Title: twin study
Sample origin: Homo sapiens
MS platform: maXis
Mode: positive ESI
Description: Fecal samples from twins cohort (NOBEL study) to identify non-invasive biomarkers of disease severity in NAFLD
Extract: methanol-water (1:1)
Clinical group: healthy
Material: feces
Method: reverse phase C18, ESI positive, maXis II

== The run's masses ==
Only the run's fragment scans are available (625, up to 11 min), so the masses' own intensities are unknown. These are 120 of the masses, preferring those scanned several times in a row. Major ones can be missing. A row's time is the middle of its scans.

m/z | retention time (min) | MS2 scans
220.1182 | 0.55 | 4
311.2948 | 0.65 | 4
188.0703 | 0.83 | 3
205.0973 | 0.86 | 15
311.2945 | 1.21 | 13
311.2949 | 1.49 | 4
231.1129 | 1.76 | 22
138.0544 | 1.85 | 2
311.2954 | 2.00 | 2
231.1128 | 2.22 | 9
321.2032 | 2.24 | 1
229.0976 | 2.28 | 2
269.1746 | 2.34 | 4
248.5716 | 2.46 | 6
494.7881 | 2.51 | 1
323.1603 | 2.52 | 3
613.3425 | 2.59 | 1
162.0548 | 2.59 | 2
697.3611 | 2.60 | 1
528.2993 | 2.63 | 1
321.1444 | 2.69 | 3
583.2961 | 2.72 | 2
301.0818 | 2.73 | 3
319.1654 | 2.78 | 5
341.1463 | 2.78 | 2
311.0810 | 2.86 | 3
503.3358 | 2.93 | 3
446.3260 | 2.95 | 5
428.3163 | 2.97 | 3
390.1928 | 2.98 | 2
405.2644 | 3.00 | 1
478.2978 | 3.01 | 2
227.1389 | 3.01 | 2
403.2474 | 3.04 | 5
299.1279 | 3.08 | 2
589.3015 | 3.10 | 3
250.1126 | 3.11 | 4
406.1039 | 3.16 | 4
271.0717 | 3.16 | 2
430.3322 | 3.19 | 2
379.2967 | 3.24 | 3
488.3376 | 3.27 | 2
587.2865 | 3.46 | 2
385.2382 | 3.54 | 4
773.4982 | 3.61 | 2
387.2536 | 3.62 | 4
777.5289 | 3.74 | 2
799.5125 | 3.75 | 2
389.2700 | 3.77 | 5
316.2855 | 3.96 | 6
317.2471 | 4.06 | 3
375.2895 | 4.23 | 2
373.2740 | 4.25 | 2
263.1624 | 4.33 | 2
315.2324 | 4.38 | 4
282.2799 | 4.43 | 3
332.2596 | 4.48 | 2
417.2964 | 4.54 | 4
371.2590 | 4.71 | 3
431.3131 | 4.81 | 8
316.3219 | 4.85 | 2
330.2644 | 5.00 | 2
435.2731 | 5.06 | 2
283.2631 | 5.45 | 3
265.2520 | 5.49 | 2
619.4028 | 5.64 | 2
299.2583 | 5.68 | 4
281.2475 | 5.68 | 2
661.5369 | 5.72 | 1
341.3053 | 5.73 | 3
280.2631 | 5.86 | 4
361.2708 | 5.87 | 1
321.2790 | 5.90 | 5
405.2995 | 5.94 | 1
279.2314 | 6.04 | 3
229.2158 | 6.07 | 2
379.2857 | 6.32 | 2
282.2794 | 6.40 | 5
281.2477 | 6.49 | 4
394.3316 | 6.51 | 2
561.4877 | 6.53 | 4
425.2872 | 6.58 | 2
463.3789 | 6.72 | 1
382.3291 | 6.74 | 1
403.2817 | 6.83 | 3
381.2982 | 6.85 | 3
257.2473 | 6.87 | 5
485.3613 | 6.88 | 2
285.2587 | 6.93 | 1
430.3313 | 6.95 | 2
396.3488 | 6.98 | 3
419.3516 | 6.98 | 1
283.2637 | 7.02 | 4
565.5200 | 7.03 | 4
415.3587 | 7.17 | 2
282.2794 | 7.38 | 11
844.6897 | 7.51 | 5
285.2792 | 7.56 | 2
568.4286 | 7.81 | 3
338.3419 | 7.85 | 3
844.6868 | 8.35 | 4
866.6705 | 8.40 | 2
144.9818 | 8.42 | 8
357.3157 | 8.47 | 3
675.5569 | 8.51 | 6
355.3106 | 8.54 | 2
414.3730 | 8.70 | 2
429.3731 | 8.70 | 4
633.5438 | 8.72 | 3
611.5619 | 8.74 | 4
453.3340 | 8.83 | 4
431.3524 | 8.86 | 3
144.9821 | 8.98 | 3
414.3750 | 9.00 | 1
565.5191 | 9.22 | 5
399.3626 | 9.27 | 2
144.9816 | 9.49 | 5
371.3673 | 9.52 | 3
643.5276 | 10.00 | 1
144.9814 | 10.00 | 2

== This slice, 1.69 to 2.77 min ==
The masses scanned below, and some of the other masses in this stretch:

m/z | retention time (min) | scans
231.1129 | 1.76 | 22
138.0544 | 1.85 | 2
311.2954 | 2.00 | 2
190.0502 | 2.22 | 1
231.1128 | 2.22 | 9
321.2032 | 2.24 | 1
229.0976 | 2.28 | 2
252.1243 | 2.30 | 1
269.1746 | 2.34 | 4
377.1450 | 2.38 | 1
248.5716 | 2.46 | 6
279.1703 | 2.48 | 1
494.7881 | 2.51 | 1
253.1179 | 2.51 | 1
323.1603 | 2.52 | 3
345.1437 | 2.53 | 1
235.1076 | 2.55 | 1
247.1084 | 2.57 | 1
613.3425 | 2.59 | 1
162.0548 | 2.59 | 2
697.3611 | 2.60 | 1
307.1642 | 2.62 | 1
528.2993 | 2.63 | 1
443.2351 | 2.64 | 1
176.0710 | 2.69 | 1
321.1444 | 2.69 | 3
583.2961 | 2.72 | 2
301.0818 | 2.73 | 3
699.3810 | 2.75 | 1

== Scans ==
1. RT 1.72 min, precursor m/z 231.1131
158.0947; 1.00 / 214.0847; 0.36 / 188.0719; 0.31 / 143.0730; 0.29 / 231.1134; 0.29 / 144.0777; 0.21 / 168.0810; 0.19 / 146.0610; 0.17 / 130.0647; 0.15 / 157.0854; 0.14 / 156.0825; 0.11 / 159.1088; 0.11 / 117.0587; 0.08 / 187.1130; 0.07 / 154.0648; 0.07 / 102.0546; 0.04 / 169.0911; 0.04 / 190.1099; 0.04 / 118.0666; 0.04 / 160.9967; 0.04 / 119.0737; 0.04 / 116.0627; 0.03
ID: [M+H]+ of Tetrahydroharman-3-carboxylic acid (C13H14N2O2); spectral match. C1(C)NC(C(=O)O)Cc2c1[nH]c1ccccc21. Belongs to Alkaloids and derivatives > Harmala alkaloids.
Assigned peaks: 102.0546 C4H8NO2+ | 130.0647 C9H8N+ indolylmethyl (quinolinium) | 143.0730 C10H9N+• | 154.0648 C11H8N+ (C2H7NO2 lost) | 168.0810 C12H10N+ (CH5NO2 lost) | 214.0847 C13H12NO2+ (NH3 lost) | 231.1134 C13H15N2O2+ precursor

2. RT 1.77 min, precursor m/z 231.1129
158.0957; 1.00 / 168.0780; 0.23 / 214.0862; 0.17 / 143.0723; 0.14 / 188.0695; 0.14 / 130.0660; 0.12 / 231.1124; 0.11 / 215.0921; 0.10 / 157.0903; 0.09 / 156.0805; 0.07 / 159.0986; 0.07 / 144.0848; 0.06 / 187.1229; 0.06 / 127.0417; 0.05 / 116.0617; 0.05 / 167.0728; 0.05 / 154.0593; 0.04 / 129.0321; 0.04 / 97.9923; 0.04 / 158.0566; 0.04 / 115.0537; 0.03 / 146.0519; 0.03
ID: Level 3: C13H14N2O2 | [M+H]+ | Tetrahydroharman-3-carboxylic acid or isomer | CC1NC(C(=O)O)Cc2c1[nH]c1ccccc21. Belongs to Alkaloids and derivatives > Harmala alkaloids.
Assigned peaks: 143.0723 C10H9N+• | 156.0805 C11H10N+ (C2H5NO2 lost) | 158.0957 C11H12N+ (C2H3NO2 lost) | 188.0695 C11H10NO2+ (C2H5N lost) | 214.0862 C13H12NO2+ (NH3 lost) | 231.1124 C13H15N2O2+ precursor

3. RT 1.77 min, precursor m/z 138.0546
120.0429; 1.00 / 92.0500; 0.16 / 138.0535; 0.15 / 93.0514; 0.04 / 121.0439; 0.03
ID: Ion formula C7H8NO2+; adduct and structure open. (p = 1.00).
Assigned peaks: 92.0500 C6H6N+ (CH2O2 lost) | 120.0429 C7H6NO+ (H2O lost) | 138.0535 C7H8NO2+ precursor

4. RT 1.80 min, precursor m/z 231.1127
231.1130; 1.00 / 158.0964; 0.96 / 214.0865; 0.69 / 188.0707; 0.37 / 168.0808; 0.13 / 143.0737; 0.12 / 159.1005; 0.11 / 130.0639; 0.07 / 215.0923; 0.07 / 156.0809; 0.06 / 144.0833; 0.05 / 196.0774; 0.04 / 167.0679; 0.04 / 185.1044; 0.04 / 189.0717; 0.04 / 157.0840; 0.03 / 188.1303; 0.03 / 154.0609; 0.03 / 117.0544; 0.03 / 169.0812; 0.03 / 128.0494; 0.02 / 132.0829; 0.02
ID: C13H14N2O2, [M+H]+: Tetrahydroharman-3-carboxylic acid or an isomer (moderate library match). CC1NC(C(=O)O)Cc2c1[nH]c1ccccc21. Belongs to Alkaloids and derivatives > Harmala alkaloids.
Assigned peaks: 130.0639 C9H8N+ | 158.0964 C11H12N+ (C2H3NO2 lost) | 168.0808 C12H10N+ (CH5NO2 lost) | 188.0707 C11H10NO2+ (C2H5N lost) | 214.0865 C13H12NO2+ (NH3 lost) | 231.1130 C13H15N2O2+ precursor

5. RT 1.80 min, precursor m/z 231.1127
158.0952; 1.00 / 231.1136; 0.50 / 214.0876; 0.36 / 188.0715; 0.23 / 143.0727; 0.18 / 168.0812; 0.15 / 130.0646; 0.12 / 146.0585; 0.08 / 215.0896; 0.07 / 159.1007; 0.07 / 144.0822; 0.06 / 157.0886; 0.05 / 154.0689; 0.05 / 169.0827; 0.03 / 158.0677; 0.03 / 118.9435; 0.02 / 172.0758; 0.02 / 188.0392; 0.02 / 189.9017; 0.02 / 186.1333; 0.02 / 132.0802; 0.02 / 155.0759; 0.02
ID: Level 2: Tetrahydroharman-3-carboxylic acid | C13H14N2O2 | [M+H]+ | CC1NC(C(=O)O)Cc2c1[nH]c1ccccc21. (Alkaloids and derivatives / Harmala alkaloids).
Assigned peaks: 130.0646 C9H8N+ indolylmethyl (quinolinium) | 143.0727 C10H9N+• | 146.0585 C9H8NO+ (C4H7NO lost) | 158.0952 C11H12N+ (C2H3NO2 lost) | 168.0812 C12H10N+ (CH5NO2 lost) | 231.1136 C13H15N2O2+ precursor

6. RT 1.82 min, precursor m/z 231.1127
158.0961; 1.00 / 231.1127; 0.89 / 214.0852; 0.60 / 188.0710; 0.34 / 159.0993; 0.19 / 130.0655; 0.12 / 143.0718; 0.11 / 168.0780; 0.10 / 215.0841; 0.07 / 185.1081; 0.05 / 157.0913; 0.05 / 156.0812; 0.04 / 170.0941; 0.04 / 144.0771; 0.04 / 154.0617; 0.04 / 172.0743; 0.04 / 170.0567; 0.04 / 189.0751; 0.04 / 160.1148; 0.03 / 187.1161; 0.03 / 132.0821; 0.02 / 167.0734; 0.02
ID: Level 3: C13H14N2O2 | [M+H]+ | Tetrahydroharman-3-carboxylic acid or isomer | CC1NC(C(=O)O)Cc2c1[nH]c1ccccc21. Belongs to Alkaloids and derivatives > Harmala alkaloids.
Assigned peaks: 130.0655 C9H8N+ | 143.0718 C10H9N+• | 158.0961 C11H12N+ (C2H3NO2 lost) | 188.0710 C11H10NO2+ (C2H5N lost) | 214.0852 C13H12NO2+ (NH3 lost) | 231.1127 C13H15N2O2+ precursor

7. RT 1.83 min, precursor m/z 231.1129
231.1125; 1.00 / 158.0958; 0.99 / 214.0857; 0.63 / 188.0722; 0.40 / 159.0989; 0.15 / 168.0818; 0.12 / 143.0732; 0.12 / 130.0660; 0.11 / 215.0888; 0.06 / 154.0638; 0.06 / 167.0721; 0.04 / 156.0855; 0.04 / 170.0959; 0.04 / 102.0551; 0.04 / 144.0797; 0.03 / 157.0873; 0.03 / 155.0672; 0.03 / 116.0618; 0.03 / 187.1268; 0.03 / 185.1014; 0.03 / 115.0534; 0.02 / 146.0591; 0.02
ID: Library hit: Tetrahydroharman-3-carboxylic acid; C13H14N2O2; [M+H]+; CC1NC(C(=O)O)Cc2c1[nH]c1ccccc21. Class: Harmala alkaloids.
Assigned peaks: 102.0551 C4H8NO2+ | 143.0732 C10H9N+• | 144.0797 C10H10N+ (C3H5NO2 lost) | 146.0591 C9H8NO+ (C4H7NO lost) | 154.0638 C11H8N+ (C2H7NO2 lost) | 158.0958 C11H12N+ (C2H3NO2 lost) | 170.0959 C12H12N+ (CH3NO2 lost) | 214.0857 C13H12NO2+ (NH3 lost) | 231.1125 C13H15N2O2+ precursor

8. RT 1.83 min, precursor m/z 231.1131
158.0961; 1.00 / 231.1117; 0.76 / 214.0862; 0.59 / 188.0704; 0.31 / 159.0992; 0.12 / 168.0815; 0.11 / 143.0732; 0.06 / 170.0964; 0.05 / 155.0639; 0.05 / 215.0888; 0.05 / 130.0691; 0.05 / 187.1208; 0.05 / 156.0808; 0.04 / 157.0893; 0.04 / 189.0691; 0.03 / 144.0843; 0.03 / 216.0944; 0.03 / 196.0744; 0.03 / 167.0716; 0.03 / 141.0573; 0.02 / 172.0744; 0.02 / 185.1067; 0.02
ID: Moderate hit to Tetrahydroharman-3-carboxylic acid, CC1NC(C(=O)O)Cc2c1[nH]c1ccccc21; C13H14N2O2 as [M+H]+. The formula is firmer than the structure. Class: Harmala alkaloids.
Assigned peaks: 158.0961 C11H12N+ (C2H3NO2 lost) | 170.0964 C12H12N+ (CH3NO2 lost) | 188.0704 C11H10NO2+ (C2H5N lost) | 196.0744 C13H10NO+ (H2O + NH3 lost) | 214.0862 C13H12NO2+ (NH3 lost) | 231.1117 C13H15N2O2+ precursor

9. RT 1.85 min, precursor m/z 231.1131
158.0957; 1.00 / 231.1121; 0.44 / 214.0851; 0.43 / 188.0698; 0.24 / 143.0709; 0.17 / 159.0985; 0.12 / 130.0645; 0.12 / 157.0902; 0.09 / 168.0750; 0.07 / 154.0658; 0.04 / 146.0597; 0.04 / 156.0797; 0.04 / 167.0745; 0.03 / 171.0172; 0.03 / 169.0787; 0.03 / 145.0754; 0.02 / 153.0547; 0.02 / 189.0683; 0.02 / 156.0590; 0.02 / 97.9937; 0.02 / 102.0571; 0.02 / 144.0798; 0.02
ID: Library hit: Tetrahydroharman-3-carboxylic acid; C13H14N2O2; [M+H]+; CC1NC(C(=O)O)Cc2c1[nH]c1ccccc21. Compound class: Harmala alkaloids.
Assigned peaks: 130.0645 C9H8N+ indolylmethyl (quinolinium) | 144.0798 C10H10N+ (C3H5NO2 lost) | 146.0597 C9H8NO+ (C4H7NO lost) | 158.0957 C11H12N+ (C2H3NO2 lost) | 188.0698 C11H10NO2+ (C2H5N lost) | 214.0851 C13H12NO2+ (NH3 lost) | 231.1121 C13H15N2O2+ precursor

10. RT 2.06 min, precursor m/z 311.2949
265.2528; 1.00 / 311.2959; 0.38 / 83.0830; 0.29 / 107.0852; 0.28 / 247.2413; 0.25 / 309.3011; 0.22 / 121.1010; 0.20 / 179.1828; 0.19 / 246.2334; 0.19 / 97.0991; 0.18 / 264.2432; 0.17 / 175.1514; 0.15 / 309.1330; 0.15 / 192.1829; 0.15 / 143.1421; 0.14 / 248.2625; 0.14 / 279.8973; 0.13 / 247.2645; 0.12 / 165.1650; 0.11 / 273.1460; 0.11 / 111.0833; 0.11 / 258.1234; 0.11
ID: A weak lead: FA 18:1 ethyl ester, C20H38O2, [M+H]+.

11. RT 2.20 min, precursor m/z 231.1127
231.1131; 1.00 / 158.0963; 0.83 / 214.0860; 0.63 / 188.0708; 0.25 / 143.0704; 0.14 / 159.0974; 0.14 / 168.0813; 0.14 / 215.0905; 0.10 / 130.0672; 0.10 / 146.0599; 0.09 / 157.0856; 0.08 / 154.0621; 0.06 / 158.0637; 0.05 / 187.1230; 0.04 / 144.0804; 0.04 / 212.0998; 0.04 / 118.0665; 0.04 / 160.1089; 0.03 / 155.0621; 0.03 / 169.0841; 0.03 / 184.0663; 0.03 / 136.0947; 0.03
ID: Likely Tetrahydroharman-3-carboxylic acid, CC1NC(C(=O)O)Cc2c1[nH]c1ccccc21 (C13H14N2O2, [M+H]+). (p = 0.80). Likely class: Harmala alkaloids. This scan alone may not settle the call.
Possible structures for C13H14N2O2 [M+H]+ (probability): Tetrahydroharman-3-carboxylic acid, CC1NC(C(=O)O)Cc2c1[nH]c1ccccc21 0.80 | other 0.20
Assigned peaks: 144.0804 C10H10N+ (C3H5NO2 lost) | 146.0599 C9H8NO+ (C4H7NO lost) | 158.0963 C11H12N+ (C2H3NO2 lost) | 187.1230 C12H15N2+ (CO2 lost) | 188.0708 C11H10NO2+ (C2H5N lost) | 214.0860 C13H12NO2+ (NH3 lost) | 231.1131 C13H15N2O2+ precursor

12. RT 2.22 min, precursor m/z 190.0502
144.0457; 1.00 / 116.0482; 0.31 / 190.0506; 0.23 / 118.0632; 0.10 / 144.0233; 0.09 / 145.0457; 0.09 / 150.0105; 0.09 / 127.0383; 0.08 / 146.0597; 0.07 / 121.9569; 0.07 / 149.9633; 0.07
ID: C10H8NO3+; most likely C10H7NO3 as [M+H]+. No structure assigned.

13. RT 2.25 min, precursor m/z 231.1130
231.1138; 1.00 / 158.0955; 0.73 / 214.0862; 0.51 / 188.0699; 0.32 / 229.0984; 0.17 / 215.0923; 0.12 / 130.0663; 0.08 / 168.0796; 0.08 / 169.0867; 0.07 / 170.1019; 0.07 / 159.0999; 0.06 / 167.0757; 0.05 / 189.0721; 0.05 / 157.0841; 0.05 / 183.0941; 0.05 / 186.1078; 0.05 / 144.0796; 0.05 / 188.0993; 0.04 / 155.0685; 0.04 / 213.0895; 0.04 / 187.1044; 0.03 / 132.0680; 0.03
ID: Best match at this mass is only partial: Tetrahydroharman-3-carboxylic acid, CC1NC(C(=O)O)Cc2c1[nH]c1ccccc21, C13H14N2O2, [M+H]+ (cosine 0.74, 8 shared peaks). Formula candidates: C13H15N2O2+ 0.95. The first would be C13H14N2O2 as [M+H]+. If C13H15N2O2+: assigned product ions: 214.0862 C13H12NO2+, 188.0699 C11H10NO2+, 168.0796 C12H10N+, 158.0955 C11H12N+, 144.0796 C10H10N+. Precursor loses NH3 to 214.0862.

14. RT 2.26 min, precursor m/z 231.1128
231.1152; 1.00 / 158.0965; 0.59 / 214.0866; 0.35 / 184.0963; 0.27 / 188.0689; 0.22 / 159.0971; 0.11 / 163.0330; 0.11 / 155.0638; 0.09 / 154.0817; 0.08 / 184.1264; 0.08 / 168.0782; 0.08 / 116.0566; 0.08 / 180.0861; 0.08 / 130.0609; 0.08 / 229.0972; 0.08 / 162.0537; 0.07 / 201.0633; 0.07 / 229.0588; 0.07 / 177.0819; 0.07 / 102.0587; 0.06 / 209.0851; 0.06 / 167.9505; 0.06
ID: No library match. No confident formula. Precursor loses NH3 to 214.0866, 3 H2O to 177.0819. Fragments with one fitting formula: 158.0965 C11H12N+.

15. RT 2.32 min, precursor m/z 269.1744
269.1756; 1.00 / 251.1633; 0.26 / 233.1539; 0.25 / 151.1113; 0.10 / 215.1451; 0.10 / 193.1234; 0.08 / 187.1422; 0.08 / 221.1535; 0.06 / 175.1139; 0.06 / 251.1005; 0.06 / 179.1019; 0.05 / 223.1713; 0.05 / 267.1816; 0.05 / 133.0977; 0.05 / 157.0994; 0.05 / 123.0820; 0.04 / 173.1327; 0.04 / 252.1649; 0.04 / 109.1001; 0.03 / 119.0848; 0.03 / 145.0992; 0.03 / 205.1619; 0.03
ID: C15H25O4+; most likely C15H24O4 as [M+H]+. No structure assigned.

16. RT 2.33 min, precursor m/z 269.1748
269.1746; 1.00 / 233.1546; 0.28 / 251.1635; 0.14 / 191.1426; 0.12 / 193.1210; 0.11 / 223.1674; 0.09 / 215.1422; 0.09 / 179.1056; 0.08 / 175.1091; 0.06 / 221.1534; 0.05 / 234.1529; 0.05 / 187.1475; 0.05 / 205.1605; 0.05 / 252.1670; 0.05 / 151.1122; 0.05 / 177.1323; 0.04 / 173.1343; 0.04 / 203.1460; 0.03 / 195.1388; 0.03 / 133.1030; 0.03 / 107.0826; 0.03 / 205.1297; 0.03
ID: C15H25O4+; most likely C15H24O4 as [M+H]+. No structure assigned. (p = 0.83).
Possible structures for C15H24O4 [M+H]+ (probability): Deoxydihydro-artemisinin, CC1CCC2C(C)C(O)OC3OC4(C)CCC1C32O4 0.10 | CC1CCC2C(C)COC3OC4(C)CCC1C32OO4 0.03 | other 0.87
Assigned peaks: 151.1122 C10H15O+ | 179.1056 C11H15O2+ (C4H10O2 lost) | 187.1475 C14H19+ | 191.1426 C13H19O+ (C2H6O3 lost) | 193.1210 C12H17O2+ (C3H8O2 lost) | 215.1422 C15H19O+ (3 H2O lost) | 221.1534 C14H21O2+ (CH4O2 lost) | 223.1674 C14H23O2+ (CH2O2 lost) | 251.1635 C15H23O3+ (H2O lost) | 269.1746 C15H25O4+ precursor

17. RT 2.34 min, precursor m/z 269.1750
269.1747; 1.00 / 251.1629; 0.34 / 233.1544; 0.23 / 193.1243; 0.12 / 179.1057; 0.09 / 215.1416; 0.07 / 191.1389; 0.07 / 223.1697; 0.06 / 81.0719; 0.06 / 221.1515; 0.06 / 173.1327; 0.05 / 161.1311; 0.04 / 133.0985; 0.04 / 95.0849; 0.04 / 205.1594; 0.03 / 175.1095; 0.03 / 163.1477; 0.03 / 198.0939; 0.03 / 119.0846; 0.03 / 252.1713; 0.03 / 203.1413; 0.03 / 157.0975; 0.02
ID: C15H25O4+; most likely C15H24O4 as [M+H]+. No structure assigned. (p = 0.80).
Possible structures for C15H24O4 [M+H]+ (probability): Deoxydihydro-artemisinin, CC1CCC2C(C)C(O)OC3OC4(C)CCC1C32O4 0.09 | CC1CCC2C(C)COC3OC4(C)CCC1C32OO4 0.03 | other 0.88
Assigned peaks: 95.0849 C7H11+ | 119.0846 C9H11+ | 161.1311 C12H17+ | 163.1477 C12H19+ | 173.1327 C13H17+ | 179.1057 C11H15O2+ (C4H10O2 lost) | 203.1413 C14H19O+ | 215.1416 C15H19O+ (3 H2O lost) | 221.1515 C14H21O2+ (CH4O2 lost) | 223.1697 C14H23O2+ (CH2O2 lost) | 251.1629 C15H23O3+ (H2O lost) | 269.1747 C15H25O4+ precursor

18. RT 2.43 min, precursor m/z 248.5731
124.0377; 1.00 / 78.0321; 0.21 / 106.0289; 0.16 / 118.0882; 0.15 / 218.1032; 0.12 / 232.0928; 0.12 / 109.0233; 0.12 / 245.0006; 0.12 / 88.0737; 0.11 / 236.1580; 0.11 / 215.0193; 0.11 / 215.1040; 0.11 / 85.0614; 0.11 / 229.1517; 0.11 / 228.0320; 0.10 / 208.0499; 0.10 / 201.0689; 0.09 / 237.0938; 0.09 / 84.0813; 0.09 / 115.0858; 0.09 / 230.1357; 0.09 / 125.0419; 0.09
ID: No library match. No confident formula.

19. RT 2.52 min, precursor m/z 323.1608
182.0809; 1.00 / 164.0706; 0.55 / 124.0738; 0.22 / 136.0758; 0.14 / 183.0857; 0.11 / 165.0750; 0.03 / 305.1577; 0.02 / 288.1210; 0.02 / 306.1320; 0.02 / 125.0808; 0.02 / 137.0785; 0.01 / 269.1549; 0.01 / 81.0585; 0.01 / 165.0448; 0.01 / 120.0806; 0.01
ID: Best ion formula, uncertain: C16H23N2O5+. (p = 0.51).
Assigned peaks: 136.0758 C8H10NO+ | 164.0706 C9H10NO2+ | 182.0809 C9H12NO3+

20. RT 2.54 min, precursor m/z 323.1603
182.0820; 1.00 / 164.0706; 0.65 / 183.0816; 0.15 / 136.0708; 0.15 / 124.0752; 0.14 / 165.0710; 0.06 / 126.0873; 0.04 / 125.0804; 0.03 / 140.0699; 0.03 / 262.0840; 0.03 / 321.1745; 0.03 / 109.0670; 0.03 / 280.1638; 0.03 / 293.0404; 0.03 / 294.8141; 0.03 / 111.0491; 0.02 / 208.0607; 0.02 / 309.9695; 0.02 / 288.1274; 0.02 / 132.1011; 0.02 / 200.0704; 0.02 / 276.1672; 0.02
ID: Best ion formula, uncertain: C16H23N2O5+. This scan alone may not settle the call.

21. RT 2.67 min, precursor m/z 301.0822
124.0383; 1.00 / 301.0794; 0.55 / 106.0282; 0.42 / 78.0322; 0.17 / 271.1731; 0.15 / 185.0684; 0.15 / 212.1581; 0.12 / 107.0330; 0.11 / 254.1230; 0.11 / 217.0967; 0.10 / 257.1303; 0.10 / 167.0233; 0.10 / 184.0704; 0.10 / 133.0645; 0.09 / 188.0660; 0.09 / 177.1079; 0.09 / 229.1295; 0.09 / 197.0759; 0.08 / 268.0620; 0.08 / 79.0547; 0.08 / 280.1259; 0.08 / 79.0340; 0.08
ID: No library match. No confident formula. Fragments with one fitting formula: 79.0547 C6H7+.

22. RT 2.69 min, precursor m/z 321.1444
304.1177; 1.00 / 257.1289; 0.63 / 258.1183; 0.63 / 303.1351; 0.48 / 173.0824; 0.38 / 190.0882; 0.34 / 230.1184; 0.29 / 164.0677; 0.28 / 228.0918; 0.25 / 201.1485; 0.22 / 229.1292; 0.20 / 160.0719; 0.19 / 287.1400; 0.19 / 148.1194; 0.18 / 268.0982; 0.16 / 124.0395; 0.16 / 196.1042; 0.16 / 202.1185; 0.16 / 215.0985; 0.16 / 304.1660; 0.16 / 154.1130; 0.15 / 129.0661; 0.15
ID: Best ion formula, uncertain: C16H21N2O5+.

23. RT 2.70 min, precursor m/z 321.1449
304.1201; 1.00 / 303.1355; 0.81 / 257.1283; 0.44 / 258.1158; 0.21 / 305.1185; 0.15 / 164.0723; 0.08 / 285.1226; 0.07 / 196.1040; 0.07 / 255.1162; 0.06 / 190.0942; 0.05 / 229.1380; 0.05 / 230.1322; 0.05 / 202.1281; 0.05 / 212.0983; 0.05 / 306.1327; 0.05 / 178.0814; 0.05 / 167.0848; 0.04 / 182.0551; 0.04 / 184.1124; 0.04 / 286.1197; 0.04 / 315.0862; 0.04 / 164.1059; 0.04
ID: Best ion formula, uncertain: C16H21N2O5+. This scan alone may not settle the call.

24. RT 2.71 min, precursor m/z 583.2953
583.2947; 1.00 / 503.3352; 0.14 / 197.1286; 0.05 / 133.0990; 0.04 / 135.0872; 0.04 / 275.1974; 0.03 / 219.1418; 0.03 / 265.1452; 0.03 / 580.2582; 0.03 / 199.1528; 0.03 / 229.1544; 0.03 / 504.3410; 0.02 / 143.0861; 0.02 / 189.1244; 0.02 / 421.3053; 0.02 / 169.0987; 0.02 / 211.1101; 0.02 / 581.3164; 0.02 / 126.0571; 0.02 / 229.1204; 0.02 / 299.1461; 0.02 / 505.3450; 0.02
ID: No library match. No confident formula. Precursor loses SO3 to 503.3352.

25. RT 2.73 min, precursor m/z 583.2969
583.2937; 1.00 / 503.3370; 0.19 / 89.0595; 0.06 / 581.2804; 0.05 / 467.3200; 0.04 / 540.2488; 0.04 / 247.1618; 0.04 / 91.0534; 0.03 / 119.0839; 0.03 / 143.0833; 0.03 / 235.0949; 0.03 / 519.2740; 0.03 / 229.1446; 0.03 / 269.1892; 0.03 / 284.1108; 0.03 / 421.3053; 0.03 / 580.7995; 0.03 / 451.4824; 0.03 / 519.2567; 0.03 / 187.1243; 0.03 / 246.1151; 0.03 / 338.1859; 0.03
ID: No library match. No confident formula. Precursor loses SO3 to 503.3370. Fragments with one fitting formula: 91.0534 C7H7+, 89.0595 C4H9O2+.

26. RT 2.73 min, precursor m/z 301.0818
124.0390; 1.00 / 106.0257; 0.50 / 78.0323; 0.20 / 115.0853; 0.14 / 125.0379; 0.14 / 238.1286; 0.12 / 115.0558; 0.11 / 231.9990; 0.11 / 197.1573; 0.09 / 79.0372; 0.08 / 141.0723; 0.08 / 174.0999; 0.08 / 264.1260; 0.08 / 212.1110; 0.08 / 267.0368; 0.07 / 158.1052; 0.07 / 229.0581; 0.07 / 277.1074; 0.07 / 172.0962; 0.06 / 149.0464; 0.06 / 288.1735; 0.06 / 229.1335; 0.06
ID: Best ion formula, uncertain: C15H13N2O5+. (p = 0.55).
Assigned peaks: 124.0390 C6H6NO2+

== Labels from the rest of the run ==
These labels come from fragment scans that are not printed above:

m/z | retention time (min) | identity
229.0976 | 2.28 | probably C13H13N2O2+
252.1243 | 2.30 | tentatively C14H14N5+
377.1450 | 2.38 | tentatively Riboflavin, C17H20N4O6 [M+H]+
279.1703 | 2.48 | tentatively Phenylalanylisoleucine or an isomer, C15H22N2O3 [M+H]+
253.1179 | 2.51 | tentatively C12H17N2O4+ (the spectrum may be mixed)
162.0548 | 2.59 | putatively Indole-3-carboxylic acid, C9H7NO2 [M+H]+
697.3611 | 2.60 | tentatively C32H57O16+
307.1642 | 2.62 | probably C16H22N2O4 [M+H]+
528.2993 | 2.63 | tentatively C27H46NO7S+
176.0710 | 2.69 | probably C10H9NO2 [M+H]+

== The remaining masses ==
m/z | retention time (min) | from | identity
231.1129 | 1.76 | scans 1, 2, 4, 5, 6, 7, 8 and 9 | putatively Tetrahydroharman-3-carboxylic acid, C13H14N2O2 [M+H]+
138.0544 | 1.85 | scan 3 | C7H8NO2+
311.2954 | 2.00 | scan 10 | tentatively FA 18:1 ethyl ester, C20H38O2 [M+H]+
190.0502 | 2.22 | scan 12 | probably C10H7NO3 [M+H]+
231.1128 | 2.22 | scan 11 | likely Tetrahydroharman-3-carboxylic acid, C13H14N2O2 [M+H]+
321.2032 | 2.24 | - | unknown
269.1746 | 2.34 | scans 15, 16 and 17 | probably C15H24O4 [M+H]+
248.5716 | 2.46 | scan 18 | unknown
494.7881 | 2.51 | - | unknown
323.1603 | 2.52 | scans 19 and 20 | tentatively C16H23N2O5+
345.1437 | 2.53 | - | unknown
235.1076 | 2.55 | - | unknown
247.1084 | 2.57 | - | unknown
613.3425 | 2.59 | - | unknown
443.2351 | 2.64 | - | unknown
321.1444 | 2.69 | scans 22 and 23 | tentatively C16H21N2O5+
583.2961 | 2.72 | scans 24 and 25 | unknown
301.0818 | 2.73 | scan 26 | tentatively C15H13N2O5+
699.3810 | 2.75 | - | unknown